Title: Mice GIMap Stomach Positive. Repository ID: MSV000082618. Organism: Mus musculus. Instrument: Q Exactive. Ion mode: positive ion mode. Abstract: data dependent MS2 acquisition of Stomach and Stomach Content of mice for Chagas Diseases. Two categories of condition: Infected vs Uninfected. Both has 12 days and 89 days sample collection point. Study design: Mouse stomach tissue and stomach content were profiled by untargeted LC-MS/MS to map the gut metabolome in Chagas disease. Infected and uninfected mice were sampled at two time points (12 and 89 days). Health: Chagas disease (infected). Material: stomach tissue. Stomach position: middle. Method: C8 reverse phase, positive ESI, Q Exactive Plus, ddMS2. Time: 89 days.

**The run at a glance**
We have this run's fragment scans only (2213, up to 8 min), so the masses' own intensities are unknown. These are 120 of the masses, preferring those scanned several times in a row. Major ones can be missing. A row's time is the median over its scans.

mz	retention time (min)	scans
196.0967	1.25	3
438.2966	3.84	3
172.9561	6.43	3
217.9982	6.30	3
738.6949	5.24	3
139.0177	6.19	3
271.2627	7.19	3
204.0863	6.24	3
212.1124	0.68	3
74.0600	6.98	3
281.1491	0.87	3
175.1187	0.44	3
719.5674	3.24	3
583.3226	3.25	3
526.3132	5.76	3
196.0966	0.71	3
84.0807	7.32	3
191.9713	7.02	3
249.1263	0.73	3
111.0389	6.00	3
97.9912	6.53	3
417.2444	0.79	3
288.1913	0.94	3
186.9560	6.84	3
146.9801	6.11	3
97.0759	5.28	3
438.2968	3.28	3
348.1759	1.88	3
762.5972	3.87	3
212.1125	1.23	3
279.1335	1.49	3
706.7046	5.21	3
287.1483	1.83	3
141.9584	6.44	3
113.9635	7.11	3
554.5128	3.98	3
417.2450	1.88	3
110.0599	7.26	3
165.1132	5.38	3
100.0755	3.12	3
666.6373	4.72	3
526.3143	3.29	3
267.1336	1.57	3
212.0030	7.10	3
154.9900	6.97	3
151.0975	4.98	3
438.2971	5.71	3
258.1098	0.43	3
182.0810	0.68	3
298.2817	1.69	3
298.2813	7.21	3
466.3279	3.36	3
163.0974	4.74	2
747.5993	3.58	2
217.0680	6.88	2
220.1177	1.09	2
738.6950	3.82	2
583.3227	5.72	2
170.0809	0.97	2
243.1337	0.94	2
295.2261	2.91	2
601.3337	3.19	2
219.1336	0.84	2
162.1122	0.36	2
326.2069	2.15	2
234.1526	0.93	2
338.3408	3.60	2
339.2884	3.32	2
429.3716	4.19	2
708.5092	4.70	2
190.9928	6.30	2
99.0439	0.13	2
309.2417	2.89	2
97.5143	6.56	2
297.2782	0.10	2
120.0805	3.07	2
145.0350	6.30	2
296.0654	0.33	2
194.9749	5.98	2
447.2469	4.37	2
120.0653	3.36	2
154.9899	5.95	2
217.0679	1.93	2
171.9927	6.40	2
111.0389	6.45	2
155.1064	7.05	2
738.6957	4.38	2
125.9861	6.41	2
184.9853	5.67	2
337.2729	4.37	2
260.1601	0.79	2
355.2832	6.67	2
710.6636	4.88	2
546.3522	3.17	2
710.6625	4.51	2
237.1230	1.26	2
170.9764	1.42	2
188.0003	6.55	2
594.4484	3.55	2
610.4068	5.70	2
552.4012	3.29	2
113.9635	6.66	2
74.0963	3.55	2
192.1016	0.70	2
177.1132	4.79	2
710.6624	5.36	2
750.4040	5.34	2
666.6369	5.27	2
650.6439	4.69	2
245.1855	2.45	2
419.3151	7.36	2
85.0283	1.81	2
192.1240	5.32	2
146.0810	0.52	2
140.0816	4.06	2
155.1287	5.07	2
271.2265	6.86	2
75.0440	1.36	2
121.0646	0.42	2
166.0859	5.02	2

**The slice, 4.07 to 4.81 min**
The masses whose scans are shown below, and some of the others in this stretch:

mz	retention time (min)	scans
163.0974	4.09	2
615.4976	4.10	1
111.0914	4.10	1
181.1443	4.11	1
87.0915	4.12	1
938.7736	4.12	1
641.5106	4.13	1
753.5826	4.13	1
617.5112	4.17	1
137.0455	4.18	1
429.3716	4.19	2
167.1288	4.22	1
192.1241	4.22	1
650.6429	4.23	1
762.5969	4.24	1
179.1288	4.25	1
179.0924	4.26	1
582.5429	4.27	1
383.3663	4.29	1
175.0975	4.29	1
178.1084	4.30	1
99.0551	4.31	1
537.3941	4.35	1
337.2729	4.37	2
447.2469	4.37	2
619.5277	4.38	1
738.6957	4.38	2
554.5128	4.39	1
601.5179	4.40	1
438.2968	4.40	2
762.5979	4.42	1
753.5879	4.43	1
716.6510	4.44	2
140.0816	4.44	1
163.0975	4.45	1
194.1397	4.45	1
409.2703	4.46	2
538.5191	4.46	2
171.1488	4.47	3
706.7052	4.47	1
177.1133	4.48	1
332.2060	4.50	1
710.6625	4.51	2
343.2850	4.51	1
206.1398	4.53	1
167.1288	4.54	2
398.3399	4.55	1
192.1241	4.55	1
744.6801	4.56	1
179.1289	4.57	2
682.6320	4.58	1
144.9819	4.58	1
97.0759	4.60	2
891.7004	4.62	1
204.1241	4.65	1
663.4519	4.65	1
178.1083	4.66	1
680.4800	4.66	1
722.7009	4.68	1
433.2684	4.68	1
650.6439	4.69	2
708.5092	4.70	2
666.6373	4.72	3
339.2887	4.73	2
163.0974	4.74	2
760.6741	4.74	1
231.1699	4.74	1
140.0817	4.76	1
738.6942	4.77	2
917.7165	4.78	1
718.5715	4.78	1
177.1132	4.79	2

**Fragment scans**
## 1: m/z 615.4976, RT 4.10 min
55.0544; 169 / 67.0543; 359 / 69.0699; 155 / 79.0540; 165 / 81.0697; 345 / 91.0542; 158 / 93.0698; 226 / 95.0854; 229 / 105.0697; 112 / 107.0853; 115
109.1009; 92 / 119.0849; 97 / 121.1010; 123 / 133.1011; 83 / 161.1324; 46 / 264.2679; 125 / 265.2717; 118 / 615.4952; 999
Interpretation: C39H67O5+; most likely C39H66O5 as [M+H]+. No structure assigned.
Peak formulas, by exact mass: m/z 55.0544 C4H7+; m/z 67.0543 C5H7+; m/z 69.0699 C5H9+; m/z 79.0540 C6H7+; m/z 81.0697 C6H9+; m/z 91.0542 C7H7+; m/z 93.0698 C7H9+; m/z 95.0854 C7H11+; m/z 105.0697 C8H9+; m/z 107.0853 C8H11+; m/z 109.1009 C8H13+; m/z 119.0849 C9H11+; m/z 121.1010 C9H13+; m/z 133.1011 C10H13+; m/z 161.1324 C12H17+; m/z 615.4952 C39H67O5+ (precursor)

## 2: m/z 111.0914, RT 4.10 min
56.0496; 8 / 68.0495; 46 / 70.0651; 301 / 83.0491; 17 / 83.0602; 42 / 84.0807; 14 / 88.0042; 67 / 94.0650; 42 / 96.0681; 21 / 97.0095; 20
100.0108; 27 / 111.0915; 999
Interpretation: Composition C6H11N2+; not identified further.
Peak formulas, by exact mass: m/z 68.0495 C4H6N+; m/z 70.0651 C4H8N+; m/z 83.0602 C4H7N2+; m/z 84.0807 C5H10N+; m/z 94.0650 C6H8N+; m/z 111.0915 C6H11N2+ (precursor)

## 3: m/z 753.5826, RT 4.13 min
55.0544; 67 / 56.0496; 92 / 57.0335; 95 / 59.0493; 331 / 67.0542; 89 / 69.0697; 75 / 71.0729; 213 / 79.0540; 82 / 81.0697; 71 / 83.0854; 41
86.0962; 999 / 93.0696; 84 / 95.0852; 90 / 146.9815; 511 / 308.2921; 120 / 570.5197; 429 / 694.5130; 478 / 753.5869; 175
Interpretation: Composition C41H83N2NaO6P+; not identified further.
Peak formulas, by exact mass: m/z 55.0544 C4H7+; m/z 56.0496 C3H6N+; m/z 57.0335 C3H5O+; m/z 59.0493 C3H7O+; m/z 67.0542 C5H7+; m/z 69.0697 C5H9+; m/z 79.0540 C6H7+; m/z 81.0697 C6H9+; m/z 83.0854 C6H11+; m/z 86.0962 C5H12N+; m/z 93.0696 C7H9+; m/z 95.0852 C7H11+; m/z 146.9815 C2H5NaO4P+; m/z 308.2921 C18H39NNaO+; m/z 570.5197 C36H69NNaO2+; m/z 694.5130 C38H74NNaO6P+; m/z 753.5869 C41H83N2NaO6P+ (precursor)

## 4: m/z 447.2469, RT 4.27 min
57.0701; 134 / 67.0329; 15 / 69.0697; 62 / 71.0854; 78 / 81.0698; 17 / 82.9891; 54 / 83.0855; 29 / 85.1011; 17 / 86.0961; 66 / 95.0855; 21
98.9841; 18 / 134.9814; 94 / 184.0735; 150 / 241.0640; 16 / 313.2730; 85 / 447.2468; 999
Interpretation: Low-mass fragments fit 95.0855 C7H11+, 86.0961 C5H12N+, 85.1011 C6H13+, 83.0855 C6H11+, 81.0698 C6H9+, 71.0854 C5H11+, 69.0697 C5H9+, 57.0701 C4H9+. No formula scored well. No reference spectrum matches.

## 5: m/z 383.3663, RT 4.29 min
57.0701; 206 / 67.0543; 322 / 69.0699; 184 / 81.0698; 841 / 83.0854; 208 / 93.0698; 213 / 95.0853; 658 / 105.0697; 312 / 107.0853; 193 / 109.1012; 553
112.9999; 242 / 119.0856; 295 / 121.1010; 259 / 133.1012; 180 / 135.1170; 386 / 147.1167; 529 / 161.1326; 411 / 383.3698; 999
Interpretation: Tentative formulas, best first: C28H47+ 0.89. If C28H47+: peaks explained: 161.1326 C12H17+, 147.1167 C11H15+, 135.1170 C10H15+, 133.1012 C10H13+, 121.1010 C9H13+, 119.0856 C9H11+, 109.1012 C8H13+, 107.0853 C8H11+, 105.0697 C8H9+, 95.0853 C7H11+, 93.0698 C7H9+, 83.0854 C6H11+, 81.0698 C6H9+, 69.0699 C5H9+, 67.0543 C5H7+, 57.0701 C4H9+. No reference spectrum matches.

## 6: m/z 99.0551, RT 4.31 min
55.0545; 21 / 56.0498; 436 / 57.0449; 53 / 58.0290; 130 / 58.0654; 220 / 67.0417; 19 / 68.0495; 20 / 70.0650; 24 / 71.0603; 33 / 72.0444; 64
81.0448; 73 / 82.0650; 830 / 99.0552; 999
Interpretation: C4H7N2O+; most likely C4H6N2O as [M+H]+. No structure assigned.

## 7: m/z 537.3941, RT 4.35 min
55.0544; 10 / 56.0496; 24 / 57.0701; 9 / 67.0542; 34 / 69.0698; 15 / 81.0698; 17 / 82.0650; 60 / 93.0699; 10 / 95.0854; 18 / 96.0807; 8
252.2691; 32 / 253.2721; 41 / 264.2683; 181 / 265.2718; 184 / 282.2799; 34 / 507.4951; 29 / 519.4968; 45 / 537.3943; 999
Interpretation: Composition C36H49N4+; not identified further. This ion alone may not settle the call.

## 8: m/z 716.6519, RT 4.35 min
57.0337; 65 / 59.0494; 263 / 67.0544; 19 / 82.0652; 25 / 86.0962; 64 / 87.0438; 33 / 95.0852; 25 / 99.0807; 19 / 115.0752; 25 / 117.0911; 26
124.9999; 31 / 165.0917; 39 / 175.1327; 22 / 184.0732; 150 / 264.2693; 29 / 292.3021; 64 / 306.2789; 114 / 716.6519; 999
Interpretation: Low-mass fragments fit 117.0911 C6H13O2+, 115.0752 C6H11O2+, 99.0807 C6H11O+, 95.0852 C7H11+, 87.0438 C4H7O2+, 86.0962 C5H12N+, 82.0652 C5H8N+, 67.0544 C5H7+, 59.0494 C3H7O+, 57.0337 C3H5O+. No formula scored well. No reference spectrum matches.

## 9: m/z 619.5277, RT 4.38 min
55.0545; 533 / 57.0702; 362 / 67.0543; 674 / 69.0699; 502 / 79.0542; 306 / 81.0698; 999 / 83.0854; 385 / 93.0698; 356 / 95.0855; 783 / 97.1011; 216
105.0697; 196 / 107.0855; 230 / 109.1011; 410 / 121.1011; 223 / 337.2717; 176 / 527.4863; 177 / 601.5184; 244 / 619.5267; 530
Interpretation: C39H71O5+; most likely C39H70O5 as [M+H]+. No structure assigned.
Peak formulas, by exact mass: m/z 55.0545 C4H7+; m/z 57.0702 C4H9+; m/z 67.0543 C5H7+; m/z 69.0699 C5H9+; m/z 79.0542 C6H7+; m/z 81.0698 C6H9+; m/z 83.0854 C6H11+; m/z 93.0698 C7H9+; m/z 95.0855 C7H11+; m/z 97.1011 C7H13+; m/z 105.0697 C8H9+; m/z 107.0855 C8H11+; m/z 109.1011 C8H13+; m/z 121.1011 C9H13+; m/z 601.5184 C39H69O4+; m/z 619.5267 C39H71O5+ (precursor)

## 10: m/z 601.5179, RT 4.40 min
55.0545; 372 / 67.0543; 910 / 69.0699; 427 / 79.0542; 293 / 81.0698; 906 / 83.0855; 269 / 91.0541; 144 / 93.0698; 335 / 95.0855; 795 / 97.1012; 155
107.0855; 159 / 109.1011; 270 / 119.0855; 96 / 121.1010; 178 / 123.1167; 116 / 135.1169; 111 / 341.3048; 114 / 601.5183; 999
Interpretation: Comes out with scan 9, and the two masses fit one molecule, C39H70O5, as [M+H]+ there and [M+H-H2O]+ here. So this ion is probably C39H69O4+.
Peak formulas, by exact mass: m/z 55.0545 C4H7+; m/z 67.0543 C5H7+; m/z 69.0699 C5H9+; m/z 79.0542 C6H7+; m/z 81.0698 C6H9+; m/z 83.0855 C6H11+; m/z 91.0541 C7H7+; m/z 93.0698 C7H9+; m/z 95.0855 C7H11+; m/z 97.1012 C7H13+; m/z 107.0855 C8H11+; m/z 109.1011 C8H13+; m/z 119.0855 C9H11+; m/z 121.1010 C9H13+; m/z 123.1167 C9H15+; m/z 135.1169 C10H15+; m/z 341.3048 C21H41O3+; m/z 601.5183 C39H69O4+ (precursor)

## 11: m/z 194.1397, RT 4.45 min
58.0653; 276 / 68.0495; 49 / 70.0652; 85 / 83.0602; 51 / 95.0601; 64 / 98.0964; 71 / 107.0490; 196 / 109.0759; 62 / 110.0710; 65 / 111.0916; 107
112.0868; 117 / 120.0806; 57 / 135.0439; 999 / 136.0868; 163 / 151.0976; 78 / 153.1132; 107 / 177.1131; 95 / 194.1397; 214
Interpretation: Ion formula probably C9H16N5+.

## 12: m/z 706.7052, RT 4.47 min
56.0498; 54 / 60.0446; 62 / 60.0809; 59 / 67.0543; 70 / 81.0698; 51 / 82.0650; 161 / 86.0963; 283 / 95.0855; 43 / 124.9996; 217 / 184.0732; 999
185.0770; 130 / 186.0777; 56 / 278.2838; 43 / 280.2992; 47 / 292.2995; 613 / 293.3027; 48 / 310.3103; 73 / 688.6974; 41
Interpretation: Low-mass fragments fit 86.0963 C5H12N+, 82.0650 C5H8N+, 81.0698 C6H9+, 67.0543 C5H7+, 60.0809 C3H10N+, 60.0446 C2H6NO+, 56.0498 C3H6N+. No formula scored well. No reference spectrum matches.

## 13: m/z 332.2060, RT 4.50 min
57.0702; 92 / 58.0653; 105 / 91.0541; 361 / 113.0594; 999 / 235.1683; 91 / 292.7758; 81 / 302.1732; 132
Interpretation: Ion formula probably C16H30NO6+. This scan alone may not settle the call.
Peak formulas, by exact mass: m/z 57.0702 C4H9+; m/z 58.0653 C3H8N+; m/z 91.0541 C7H7+; m/z 113.0594 C6H9O2+; m/z 235.1683 C15H23O2+

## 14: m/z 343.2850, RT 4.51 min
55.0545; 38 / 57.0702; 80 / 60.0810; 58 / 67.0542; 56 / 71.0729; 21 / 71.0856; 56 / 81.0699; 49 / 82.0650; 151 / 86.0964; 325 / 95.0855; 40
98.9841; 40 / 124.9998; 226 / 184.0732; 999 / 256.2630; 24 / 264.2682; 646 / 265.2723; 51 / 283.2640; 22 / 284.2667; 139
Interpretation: Low-mass fragments fit 86.0964 C5H12N+, 82.0650 C5H8N+, 71.0856 C5H11+, 67.0542 C5H7+, 60.0810 C3H10N+, 57.0702 C4H9+. No formula scored well. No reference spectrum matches.

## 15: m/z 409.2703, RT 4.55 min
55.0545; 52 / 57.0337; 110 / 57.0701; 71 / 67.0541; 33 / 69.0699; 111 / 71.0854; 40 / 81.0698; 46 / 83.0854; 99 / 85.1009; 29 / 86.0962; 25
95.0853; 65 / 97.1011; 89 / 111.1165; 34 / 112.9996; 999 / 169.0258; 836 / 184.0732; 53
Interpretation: C20H42O6P+; most likely C20H41O6P as [M+H]+. No structure assigned.
Possible structures for C20H41O6P [M+H]+ (probability): CCCCCCCCCCCCCCCC1OCC(COP(=O)(O)OC)O1 (in silico): 19%; not listed: 81%
Peak formulas, by exact mass: m/z 55.0545 C4H7+; m/z 57.0337 C3H5O+; m/z 57.0701 C4H9+; m/z 69.0699 C5H9+; m/z 81.0698 C6H9+; m/z 83.0854 C6H11+; m/z 95.0853 C7H11+; m/z 97.1011 C7H13+; m/z 112.9996 CH6O4P+; m/z 169.0258 C4H10O5P+

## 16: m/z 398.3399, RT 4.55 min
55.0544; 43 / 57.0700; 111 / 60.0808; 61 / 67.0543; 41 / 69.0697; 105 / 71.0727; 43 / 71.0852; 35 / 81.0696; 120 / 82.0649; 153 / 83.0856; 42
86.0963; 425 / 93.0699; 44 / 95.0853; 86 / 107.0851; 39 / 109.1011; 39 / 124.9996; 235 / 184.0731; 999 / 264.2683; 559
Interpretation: Low-mass fragments fit 95.0853 C7H11+, 86.0963 C5H12N+, 82.0649 C5H8N+, 81.0696 C6H9+, 69.0697 C5H9+, 60.0808 C3H10N+, 57.0700 C4H9+. No formula scored well. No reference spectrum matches.

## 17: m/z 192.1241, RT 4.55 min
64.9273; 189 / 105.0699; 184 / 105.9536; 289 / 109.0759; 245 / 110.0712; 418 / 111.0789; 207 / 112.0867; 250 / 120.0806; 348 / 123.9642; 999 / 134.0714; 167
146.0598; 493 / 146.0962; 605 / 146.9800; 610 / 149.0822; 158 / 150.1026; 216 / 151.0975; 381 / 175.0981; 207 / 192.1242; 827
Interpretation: Ion formula probably C9H14N5+.

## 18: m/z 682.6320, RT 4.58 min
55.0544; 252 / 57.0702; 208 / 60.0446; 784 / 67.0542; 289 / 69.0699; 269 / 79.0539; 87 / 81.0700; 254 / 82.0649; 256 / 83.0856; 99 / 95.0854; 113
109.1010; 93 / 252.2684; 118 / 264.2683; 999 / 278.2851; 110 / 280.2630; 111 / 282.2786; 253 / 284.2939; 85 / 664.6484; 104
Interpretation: Ion formula probably C42H84NO5+.
Peak formulas, by exact mass: m/z 55.0544 C4H7+; m/z 57.0702 C4H9+; m/z 60.0446 C2H6NO+; m/z 67.0542 C5H7+; m/z 69.0699 C5H9+; m/z 79.0539 C6H7+; m/z 81.0700 C6H9+; m/z 82.0649 C5H8N+; m/z 83.0856 C6H11+; m/z 95.0854 C7H11+; m/z 109.1010 C8H13+; m/z 252.2684 C17H34N+; m/z 264.2683 C18H34N+; m/z 280.2630 C18H34NO+; m/z 282.2786 C18H36NO+; m/z 284.2939 C18H38NO+

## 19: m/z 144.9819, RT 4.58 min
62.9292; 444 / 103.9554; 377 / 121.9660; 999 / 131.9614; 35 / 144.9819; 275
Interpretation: Likely inorganic or metal-containing ion.

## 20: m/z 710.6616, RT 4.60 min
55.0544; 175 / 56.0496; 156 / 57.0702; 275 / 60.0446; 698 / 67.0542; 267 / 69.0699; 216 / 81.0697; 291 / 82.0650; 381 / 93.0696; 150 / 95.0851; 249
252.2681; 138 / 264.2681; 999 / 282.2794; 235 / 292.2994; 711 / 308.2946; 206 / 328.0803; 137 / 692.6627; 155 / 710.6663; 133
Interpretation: A weak lead: Cer 44:1;O4, C44H87NO5, [M+H]+.
Peak formulas, by exact mass: m/z 55.0544 C4H7+; m/z 56.0496 C3H6N+; m/z 57.0702 C4H9+; m/z 60.0446 C2H6NO+; m/z 67.0542 C5H7+; m/z 69.0699 C5H9+; m/z 81.0697 C6H9+; m/z 82.0650 C5H8N+; m/z 93.0696 C7H9+; m/z 95.0851 C7H11+; m/z 252.2681 C17H34N+; m/z 264.2681 C18H34N+; m/z 282.2794 C18H36NO+; m/z 292.2994 C20H38N+; m/z 308.2946 C20H38NO+; m/z 710.6663 C44H88NO5+ (precursor)

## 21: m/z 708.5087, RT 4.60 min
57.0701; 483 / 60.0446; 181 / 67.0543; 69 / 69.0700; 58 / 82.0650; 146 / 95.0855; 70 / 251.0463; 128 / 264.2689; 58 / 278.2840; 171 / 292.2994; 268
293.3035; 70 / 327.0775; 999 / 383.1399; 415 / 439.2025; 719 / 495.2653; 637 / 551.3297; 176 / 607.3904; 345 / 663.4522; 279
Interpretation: Neutral losses: C2H7N to 663.4522. Low-mass fragments fit 95.0855 C7H11+, 82.0650 C5H8N+, 69.0700 C5H9+, 67.0543 C5H7+, 60.0446 C2H6NO+, 57.0701 C4H9+. Tentative formulas, best first: C46H66N3O3+ 0.13. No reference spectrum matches.

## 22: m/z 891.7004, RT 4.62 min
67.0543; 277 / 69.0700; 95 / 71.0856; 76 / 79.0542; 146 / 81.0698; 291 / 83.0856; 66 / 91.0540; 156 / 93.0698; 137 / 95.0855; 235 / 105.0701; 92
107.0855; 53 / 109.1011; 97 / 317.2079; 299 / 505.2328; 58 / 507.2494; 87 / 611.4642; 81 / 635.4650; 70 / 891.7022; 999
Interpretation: Ion formula probably C55H96NaO7+.
Peak formulas, by exact mass: m/z 67.0543 C5H7+; m/z 69.0700 C5H9+; m/z 71.0856 C5H11+; m/z 79.0542 C6H7+; m/z 81.0698 C6H9+; m/z 83.0856 C6H11+; m/z 91.0540 C7H7+; m/z 93.0698 C7H9+; m/z 95.0855 C7H11+; m/z 105.0701 C8H9+; m/z 107.0855 C8H11+; m/z 109.1011 C8H13+; m/z 317.2079 C18H30NaO3+; m/z 635.4650 C39H64NaO5+; m/z 891.7022 C55H96NaO7+ (precursor)

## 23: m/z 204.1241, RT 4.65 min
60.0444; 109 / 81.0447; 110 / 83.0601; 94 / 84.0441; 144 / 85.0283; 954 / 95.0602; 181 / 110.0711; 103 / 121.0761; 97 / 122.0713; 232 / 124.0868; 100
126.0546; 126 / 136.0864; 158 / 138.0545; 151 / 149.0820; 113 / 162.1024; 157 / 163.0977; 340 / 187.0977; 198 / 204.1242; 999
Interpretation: Ion formula probably C10H14N5+.
Peak formulas, by exact mass: m/z 81.0447 C4H5N2+; m/z 83.0601 C4H7N2+; m/z 95.0602 C5H7N2+; m/z 110.0711 C5H8N3+; m/z 121.0761 C7H9N2+; m/z 122.0713 C6H8N3+; m/z 124.0868 C6H10N3+; m/z 136.0864 C7H10N3+; m/z 149.0820 C7H9N4+; m/z 162.1024 C9H12N3+; m/z 163.0977 C8H11N4+; m/z 187.0977 C10H11N4+; m/z 204.1242 C10H14N5+ (precursor)

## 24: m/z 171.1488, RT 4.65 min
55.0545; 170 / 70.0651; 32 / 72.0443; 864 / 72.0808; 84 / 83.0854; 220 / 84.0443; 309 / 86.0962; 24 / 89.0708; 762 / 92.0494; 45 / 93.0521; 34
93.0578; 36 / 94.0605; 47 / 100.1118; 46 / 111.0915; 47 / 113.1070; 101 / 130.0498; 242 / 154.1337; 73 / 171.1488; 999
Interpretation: C9H19N2O+; most likely C9H18N2O as [M+H]+. No structure assigned.
Peak formulas, by exact mass: m/z 55.0545 C4H7+; m/z 72.0443 C3H6NO+; m/z 72.0808 C4H10N+; m/z 83.0854 C6H11+; m/z 84.0443 C4H6NO+; m/z 89.0708 C3H9N2O+; m/z 92.0494 C6H6N+; m/z 100.1118 C6H14N+; m/z 111.0915 C6H11N2+; m/z 113.1070 C6H13N2+; m/z 171.1488 C9H19N2O+ (precursor)

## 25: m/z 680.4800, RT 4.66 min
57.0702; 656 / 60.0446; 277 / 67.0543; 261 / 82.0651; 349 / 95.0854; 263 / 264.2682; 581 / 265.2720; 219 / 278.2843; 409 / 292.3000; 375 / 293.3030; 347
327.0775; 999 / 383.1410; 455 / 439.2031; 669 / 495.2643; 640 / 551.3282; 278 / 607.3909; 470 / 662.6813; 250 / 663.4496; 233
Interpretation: Ion formula probably C42H67NO4P+.
Peak formulas, by exact mass: m/z 57.0702 C4H9+; m/z 67.0543 C5H7+; m/z 95.0854 C7H11+; m/z 264.2682 C18H34N+; m/z 278.2843 C19H36N+; m/z 292.3000 C20H38N+; m/z 327.0775 C18H16O4P+; m/z 383.1410 C22H24O4P+; m/z 439.2031 C26H32O4P+; m/z 495.2643 C30H40O4P+; m/z 551.3282 C34H48O4P+; m/z 607.3909 C38H56O4P+

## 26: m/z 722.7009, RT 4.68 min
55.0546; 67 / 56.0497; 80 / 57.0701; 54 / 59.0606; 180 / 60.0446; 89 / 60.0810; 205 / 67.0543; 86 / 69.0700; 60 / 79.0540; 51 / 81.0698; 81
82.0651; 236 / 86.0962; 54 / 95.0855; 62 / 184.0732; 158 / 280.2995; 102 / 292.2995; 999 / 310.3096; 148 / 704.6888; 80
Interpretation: C46H92NO4+; most likely C46H91NO4 as [M+H]+. No structure assigned.
Peak formulas, by exact mass: m/z 55.0546 C4H7+; m/z 56.0497 C3H6N+; m/z 57.0701 C4H9+; m/z 60.0446 C2H6NO+; m/z 60.0810 C3H10N+; m/z 67.0543 C5H7+; m/z 69.0700 C5H9+; m/z 79.0540 C6H7+; m/z 81.0698 C6H9+; m/z 82.0651 C5H8N+; m/z 86.0962 C5H12N+; m/z 95.0855 C7H11+; m/z 280.2995 C19H38N+; m/z 292.2995 C20H38N+; m/z 310.3096 C20H40NO+; m/z 704.6888 C46H90NO3+

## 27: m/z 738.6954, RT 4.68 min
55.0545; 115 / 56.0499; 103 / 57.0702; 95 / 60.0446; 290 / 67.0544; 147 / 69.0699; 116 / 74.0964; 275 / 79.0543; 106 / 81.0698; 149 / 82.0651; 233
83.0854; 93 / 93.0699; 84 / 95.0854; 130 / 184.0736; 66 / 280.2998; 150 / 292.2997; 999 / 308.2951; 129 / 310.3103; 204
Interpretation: A weak lead: Cer 46:1;O4, C46H91NO5, [M+H]+.
Peak formulas, by exact mass: m/z 55.0545 C4H7+; m/z 56.0499 C3H6N+; m/z 57.0702 C4H9+; m/z 60.0446 C2H6NO+; m/z 67.0544 C5H7+; m/z 69.0699 C5H9+; m/z 74.0964 C4H12N+; m/z 79.0543 C6H7+; m/z 81.0698 C6H9+; m/z 82.0651 C5H8N+; m/z 83.0854 C6H11+; m/z 93.0699 C7H9+; m/z 95.0854 C7H11+; m/z 280.2998 C19H38N+; m/z 292.2997 C20H38N+; m/z 308.2951 C20H38NO+; m/z 310.3103 C20H40NO+

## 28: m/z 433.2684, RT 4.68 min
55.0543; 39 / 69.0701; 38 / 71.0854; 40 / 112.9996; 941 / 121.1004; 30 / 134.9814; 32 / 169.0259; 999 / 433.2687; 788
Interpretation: Tentatively mlpa(O-16:0), CCCCCCCCCCCCCCCCOCC(O)COP(=O)(O)OC or a related isomer (C20H43O6P, [M+Na]+). This ion alone may not settle the call.
Peak formulas, by exact mass: m/z 71.0854 C5H11+; m/z 433.2687 C20H43NaO6P+ (precursor)

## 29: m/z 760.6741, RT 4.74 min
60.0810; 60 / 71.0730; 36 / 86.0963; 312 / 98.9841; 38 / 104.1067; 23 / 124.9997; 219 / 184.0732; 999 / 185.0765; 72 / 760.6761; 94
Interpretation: Appears at about the same time as scan 27, and the two masses fit one molecule, C46H91NO5, as [M+H]+ there and [M+Na]+ here. Going by this scan only: Low-mass fragments fit 86.0963 C5H12N+, 60.0810 C3H10N+. No formula scored well. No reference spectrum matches.

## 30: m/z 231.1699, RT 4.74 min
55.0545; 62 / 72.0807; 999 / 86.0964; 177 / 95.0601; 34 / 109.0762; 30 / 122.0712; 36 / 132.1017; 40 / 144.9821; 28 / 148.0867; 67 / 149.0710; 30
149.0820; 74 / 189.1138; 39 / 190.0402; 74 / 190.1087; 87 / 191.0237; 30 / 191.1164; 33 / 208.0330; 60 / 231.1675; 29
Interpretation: Tentatively ValylIsoleucine, CCC(C)C(NC(=O)C(N)C(C)C)C(=O)O or a related isomer (C11H22N2O3, [M+H]+). This scan alone may not settle the call.
Peak formulas, by exact mass: m/z 55.0545 C4H7+; m/z 72.0807 C4H10N+; m/z 86.0964 C5H12N+; m/z 132.1017 C6H14NO2+; m/z 231.1675 C11H23N2O3+ (precursor)

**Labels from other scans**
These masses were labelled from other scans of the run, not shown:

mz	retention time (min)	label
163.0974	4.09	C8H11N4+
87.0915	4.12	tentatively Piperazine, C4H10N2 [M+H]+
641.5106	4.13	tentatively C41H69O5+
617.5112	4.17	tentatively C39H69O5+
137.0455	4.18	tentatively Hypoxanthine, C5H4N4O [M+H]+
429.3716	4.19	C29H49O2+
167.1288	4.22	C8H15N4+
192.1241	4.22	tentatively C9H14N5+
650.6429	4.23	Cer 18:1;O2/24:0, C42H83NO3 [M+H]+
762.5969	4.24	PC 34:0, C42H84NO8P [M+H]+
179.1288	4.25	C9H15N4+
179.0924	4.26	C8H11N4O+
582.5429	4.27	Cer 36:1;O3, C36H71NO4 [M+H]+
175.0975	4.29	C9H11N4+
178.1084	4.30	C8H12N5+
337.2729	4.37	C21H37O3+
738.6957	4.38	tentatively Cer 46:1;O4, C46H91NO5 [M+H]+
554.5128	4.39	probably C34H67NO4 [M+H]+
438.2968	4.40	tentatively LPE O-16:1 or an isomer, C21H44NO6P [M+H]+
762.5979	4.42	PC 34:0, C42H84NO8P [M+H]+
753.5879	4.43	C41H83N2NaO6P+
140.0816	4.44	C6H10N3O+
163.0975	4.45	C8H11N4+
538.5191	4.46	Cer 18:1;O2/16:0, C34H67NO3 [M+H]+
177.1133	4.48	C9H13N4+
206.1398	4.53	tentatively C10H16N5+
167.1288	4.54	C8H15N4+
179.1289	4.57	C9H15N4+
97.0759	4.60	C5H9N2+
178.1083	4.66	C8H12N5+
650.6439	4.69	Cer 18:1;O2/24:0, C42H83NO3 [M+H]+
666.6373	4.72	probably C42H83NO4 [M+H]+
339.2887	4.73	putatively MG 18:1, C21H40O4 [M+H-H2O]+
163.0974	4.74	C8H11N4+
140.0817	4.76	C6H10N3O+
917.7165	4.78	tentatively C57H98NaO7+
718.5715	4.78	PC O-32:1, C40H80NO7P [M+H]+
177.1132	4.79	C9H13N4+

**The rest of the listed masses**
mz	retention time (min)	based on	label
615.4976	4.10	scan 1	probably C39H66O5 [M+H]+
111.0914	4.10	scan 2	C6H11N2+
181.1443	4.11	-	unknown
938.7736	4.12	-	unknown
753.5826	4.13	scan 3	C41H83N2NaO6P+
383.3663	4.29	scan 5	unknown
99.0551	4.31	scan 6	probably C4H6N2O [M+H]+
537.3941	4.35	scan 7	probably C36H49N4+
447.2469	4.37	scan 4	unknown
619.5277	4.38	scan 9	probably C39H70O5 [M+H]+
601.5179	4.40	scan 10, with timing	probably [M+H-H2O]+ of the molecule that gives 619.5277 (C39H70O5)
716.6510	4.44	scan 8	unknown
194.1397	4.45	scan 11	tentatively C9H16N5+
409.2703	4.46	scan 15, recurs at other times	probably C20H41O6P [M+H]+ (perhaps background, or a peak's tail)
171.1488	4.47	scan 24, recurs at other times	probably C9H18N2O [M+H]+ (perhaps background, or a peak's tail)
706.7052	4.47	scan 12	unknown
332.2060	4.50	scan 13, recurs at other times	tentatively C16H30NO6+ (perhaps background, or a peak's tail)
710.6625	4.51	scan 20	tentatively Cer 44:1;O4, C44H87NO5 [M+H]+
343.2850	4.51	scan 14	unknown
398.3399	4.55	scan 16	unknown
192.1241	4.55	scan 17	tentatively C9H14N5+
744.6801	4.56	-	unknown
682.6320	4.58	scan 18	tentatively C42H84NO5+
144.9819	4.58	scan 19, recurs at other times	probably an inorganic or metal-containing ion (perhaps background, or a peak's tail)
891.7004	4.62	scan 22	tentatively C55H96NaO7+
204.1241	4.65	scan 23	tentatively C10H14N5+
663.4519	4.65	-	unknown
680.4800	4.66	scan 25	tentatively C42H67NO4P+
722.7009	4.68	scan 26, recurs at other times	probably C46H91NO4 [M+H]+ (perhaps background, or a peak's tail)
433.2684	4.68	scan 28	tentatively mlpa(O-16:0) or an isomer, C20H43O6P [M+Na]+
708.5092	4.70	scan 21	unknown
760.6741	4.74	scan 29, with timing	probably [M+Na]+ of the molecule that gives 738.6942 (tentatively Cer 46:1;O4)
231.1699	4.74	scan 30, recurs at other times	tentatively ValylIsoleucine or an isomer, C11H22N2O3 [M+H]+ (perhaps background, or a peak's tail)
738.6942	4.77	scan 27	tentatively Cer 46:1;O4, C46H91NO5 [M+H]+

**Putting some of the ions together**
- At 4.38 min, 2 masses probably come from one molecule, C39H70O5: 619.5277 [M+H]+ and 601.5179 [M+H-H2O]+.
- At 4.77 min, 2 masses probably come from one molecule, tentatively Cer 46:1;O4 (C46H91NO5): 738.6942 [M+H]+ and 760.6741 [M+Na]+.